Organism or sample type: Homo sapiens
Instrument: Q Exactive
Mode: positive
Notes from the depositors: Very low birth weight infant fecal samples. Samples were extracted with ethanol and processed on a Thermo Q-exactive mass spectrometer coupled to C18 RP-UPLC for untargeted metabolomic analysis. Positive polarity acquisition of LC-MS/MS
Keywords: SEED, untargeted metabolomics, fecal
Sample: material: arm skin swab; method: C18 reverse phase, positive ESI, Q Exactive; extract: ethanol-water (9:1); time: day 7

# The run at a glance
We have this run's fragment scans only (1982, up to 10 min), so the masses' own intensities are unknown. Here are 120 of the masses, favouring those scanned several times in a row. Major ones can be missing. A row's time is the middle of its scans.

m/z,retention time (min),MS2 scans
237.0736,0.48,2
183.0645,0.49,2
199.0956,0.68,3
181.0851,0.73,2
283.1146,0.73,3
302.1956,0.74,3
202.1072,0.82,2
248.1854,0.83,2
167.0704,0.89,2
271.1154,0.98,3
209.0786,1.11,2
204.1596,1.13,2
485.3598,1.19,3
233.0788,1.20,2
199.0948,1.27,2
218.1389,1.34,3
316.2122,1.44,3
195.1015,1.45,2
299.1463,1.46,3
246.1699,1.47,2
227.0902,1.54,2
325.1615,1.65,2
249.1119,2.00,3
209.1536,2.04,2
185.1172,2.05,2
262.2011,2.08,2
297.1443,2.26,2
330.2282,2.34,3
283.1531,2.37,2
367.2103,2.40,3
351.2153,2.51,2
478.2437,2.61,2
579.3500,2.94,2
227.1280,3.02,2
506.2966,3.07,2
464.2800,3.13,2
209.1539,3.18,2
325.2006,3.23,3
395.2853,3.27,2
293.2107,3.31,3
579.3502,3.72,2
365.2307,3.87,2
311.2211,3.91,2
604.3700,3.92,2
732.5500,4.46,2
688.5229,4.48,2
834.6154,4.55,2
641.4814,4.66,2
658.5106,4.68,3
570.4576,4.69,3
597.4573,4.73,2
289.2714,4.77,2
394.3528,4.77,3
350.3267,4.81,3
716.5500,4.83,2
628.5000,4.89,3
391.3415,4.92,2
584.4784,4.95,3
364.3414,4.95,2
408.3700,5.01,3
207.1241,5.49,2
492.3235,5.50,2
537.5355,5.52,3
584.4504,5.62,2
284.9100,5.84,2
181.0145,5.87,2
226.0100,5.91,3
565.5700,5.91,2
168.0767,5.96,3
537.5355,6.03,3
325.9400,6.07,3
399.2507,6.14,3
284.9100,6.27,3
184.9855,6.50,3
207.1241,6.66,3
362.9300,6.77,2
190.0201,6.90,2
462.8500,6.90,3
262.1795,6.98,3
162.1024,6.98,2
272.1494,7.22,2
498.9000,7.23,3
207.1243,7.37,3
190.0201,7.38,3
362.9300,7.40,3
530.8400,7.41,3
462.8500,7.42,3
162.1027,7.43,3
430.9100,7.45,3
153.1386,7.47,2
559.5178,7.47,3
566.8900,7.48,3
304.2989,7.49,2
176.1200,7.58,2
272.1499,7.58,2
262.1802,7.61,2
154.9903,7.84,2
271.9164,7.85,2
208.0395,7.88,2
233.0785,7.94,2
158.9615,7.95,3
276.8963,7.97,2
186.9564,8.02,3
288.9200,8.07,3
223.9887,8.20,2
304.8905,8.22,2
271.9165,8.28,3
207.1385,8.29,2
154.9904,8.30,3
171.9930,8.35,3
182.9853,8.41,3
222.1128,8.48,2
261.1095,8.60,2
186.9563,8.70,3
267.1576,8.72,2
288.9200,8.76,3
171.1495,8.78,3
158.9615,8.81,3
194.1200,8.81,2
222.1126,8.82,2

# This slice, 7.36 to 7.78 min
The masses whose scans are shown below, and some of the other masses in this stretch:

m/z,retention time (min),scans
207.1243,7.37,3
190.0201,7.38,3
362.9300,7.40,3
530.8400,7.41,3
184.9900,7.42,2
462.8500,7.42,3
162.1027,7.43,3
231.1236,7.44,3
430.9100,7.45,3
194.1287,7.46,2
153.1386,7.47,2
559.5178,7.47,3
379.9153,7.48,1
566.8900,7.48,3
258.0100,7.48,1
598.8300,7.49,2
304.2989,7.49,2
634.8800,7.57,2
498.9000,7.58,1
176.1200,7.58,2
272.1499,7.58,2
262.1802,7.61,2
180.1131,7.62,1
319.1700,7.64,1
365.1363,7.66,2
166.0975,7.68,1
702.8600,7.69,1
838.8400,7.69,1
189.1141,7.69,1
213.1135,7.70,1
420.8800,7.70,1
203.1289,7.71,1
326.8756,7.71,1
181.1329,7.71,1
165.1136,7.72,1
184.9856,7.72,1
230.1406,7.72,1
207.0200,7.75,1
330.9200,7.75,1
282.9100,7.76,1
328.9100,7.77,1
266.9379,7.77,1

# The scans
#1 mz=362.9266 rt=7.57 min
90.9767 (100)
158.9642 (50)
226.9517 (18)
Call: Likely salt cluster ion.

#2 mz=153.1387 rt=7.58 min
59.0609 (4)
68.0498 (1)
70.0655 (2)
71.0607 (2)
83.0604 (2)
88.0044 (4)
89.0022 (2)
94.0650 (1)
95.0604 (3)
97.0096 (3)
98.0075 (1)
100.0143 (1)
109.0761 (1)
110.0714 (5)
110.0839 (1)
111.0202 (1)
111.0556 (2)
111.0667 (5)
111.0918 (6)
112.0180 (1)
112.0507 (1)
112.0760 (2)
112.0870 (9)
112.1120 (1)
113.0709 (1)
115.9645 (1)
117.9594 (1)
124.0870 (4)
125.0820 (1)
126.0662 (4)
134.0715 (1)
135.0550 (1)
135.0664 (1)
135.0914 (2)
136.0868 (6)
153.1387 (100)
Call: Tentative composition C9H17N2+. This scan alone may not settle the call.

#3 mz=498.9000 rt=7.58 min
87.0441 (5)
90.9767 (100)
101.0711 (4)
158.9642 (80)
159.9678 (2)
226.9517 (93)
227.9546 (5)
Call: Likely salt cluster ion.

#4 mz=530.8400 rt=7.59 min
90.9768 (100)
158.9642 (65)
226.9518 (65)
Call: Likely salt cluster ion: C5H9O12Cl2Na7K+.

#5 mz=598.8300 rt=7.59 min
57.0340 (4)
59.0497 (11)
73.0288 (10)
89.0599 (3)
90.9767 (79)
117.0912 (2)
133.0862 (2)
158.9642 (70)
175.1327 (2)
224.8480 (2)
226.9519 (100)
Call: Likely inorganic or metal-containing ion.

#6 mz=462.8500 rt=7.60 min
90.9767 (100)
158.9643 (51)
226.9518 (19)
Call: Likely salt cluster ion: C4H8O10Cl2Na6K+.

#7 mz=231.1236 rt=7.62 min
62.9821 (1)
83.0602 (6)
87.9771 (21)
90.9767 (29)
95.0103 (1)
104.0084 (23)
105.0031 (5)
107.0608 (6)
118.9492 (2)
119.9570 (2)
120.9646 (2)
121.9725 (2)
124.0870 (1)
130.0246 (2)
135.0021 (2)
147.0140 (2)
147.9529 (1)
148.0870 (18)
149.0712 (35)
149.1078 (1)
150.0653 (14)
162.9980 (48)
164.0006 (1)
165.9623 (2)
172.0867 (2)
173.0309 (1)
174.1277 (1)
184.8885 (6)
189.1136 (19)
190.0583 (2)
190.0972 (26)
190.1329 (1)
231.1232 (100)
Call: Ion formula C12H15N4O+; adduct and structure open. This scan alone may not settle the call.

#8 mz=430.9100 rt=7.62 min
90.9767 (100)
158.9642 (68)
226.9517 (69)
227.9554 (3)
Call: Likely salt cluster ion.

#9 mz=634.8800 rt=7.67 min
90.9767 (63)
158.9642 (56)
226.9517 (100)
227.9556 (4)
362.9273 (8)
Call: Likely salt cluster ion.

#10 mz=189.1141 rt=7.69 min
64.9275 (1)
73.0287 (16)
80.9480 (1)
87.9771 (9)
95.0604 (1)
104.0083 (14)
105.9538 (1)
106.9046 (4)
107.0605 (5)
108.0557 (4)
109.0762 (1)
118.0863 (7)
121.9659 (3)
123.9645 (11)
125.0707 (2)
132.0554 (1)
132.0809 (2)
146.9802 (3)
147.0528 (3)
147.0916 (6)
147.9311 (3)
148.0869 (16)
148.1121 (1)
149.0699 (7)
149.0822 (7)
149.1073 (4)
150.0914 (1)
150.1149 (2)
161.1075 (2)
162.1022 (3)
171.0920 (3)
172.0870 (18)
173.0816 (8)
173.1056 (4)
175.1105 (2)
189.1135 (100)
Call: Ion formula C10H13N4+; adduct and structure open. This scan alone may not settle the call.

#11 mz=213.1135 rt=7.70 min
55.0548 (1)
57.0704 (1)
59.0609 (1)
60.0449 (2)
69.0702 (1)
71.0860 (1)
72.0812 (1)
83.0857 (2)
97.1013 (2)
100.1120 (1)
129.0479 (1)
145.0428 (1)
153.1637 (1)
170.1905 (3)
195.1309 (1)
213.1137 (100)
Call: Tentative composition C12H13N4+. Another ion of the same compound would help confirm this.

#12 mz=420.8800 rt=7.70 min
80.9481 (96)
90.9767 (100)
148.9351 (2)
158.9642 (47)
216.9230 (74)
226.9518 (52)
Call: Likely inorganic or metal-containing ion.

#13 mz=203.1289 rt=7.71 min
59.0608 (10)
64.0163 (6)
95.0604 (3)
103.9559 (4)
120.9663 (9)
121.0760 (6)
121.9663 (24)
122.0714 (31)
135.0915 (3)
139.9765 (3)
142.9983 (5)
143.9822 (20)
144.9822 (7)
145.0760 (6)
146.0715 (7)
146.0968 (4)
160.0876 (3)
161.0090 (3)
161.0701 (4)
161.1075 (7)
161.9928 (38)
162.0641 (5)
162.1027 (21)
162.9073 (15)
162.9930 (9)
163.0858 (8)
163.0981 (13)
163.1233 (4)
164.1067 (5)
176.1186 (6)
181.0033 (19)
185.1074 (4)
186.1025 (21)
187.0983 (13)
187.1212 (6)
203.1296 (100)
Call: Tentative composition C11H15N4+. This scan alone may not settle the call.

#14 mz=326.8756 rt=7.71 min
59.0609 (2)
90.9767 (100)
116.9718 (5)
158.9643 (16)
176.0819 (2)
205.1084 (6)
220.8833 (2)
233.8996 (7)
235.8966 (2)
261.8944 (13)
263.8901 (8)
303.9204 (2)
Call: Likely inorganic or metal-containing ion.

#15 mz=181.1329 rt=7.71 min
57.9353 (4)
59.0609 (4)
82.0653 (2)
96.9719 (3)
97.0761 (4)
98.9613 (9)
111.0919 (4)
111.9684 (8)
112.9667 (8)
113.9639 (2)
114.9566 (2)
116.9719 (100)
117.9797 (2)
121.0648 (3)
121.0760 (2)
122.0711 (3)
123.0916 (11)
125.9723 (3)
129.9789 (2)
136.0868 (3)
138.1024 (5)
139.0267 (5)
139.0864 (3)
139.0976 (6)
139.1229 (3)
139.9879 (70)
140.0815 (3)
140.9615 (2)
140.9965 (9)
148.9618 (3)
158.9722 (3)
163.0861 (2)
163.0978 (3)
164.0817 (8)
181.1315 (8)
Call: Fragments with one fitting formula: 139.0976 C6H11N4+, 138.1024 C7H12N3+, 123.0916 C7H11N2+.

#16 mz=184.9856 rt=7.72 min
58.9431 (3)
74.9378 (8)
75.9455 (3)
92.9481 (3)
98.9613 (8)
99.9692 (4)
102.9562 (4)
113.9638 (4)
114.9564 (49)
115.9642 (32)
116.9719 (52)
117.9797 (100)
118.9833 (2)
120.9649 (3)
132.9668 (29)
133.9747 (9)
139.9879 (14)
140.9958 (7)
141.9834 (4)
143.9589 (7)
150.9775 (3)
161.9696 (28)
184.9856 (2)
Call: Likely inorganic or metal-containing ion.

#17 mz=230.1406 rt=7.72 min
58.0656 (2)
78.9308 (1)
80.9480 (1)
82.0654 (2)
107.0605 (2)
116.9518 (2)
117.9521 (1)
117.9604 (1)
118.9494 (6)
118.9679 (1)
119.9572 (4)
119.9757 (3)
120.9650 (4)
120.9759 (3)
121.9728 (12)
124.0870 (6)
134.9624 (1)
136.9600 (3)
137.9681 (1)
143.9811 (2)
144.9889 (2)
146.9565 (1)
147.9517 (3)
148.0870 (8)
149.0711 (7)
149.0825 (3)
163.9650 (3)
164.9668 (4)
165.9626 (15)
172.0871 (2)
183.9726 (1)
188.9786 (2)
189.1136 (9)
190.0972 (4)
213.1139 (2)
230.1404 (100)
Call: Ion formula C12H16N5+; adduct and structure open. This scan alone may not settle the call.

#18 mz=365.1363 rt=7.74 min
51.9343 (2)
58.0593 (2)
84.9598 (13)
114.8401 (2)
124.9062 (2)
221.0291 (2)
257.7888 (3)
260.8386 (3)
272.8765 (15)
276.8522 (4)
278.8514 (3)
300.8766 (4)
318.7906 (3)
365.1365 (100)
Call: Tentative composition C20H22NaO5+. Another ion of the same compound would help confirm this.

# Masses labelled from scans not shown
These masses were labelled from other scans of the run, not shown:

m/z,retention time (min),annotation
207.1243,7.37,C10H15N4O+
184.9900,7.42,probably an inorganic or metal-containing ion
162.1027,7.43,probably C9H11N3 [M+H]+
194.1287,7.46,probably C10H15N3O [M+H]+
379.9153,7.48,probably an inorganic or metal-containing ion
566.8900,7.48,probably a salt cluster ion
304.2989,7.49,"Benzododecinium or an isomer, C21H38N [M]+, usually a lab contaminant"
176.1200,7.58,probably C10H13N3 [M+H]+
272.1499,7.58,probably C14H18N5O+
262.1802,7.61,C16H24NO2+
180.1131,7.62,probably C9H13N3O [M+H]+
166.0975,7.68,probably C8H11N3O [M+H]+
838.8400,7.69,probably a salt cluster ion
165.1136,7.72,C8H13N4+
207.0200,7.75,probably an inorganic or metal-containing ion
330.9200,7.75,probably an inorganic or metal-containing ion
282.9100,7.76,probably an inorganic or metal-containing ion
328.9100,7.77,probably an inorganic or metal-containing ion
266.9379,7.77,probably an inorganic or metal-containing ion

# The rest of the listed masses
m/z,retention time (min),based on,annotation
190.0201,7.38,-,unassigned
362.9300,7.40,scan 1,probably a salt cluster ion
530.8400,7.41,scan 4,probably a salt cluster ion
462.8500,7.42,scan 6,probably a salt cluster ion
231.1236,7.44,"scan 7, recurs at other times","probably C12H15N4O+ (perhaps background, or a peak's tail)"
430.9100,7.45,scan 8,probably a salt cluster ion
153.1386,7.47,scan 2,tentatively C9H17N2+
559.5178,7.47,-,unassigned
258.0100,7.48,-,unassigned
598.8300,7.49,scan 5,probably an inorganic or metal-containing ion
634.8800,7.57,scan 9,probably a salt cluster ion
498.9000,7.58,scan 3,probably a salt cluster ion
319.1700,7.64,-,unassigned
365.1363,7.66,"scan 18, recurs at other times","tentatively C20H22NaO5+ (perhaps background, or a peak's tail)"
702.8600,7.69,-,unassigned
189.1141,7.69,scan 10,probably C10H13N4+
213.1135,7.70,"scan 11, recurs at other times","tentatively C12H13N4+ (perhaps background, or a peak's tail)"
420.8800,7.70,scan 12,probably an inorganic or metal-containing ion
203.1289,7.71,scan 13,tentatively C11H15N4+
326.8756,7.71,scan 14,probably an inorganic or metal-containing ion
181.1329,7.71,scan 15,unassigned
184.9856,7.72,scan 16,probably an inorganic or metal-containing ion
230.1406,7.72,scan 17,probably C12H16N5+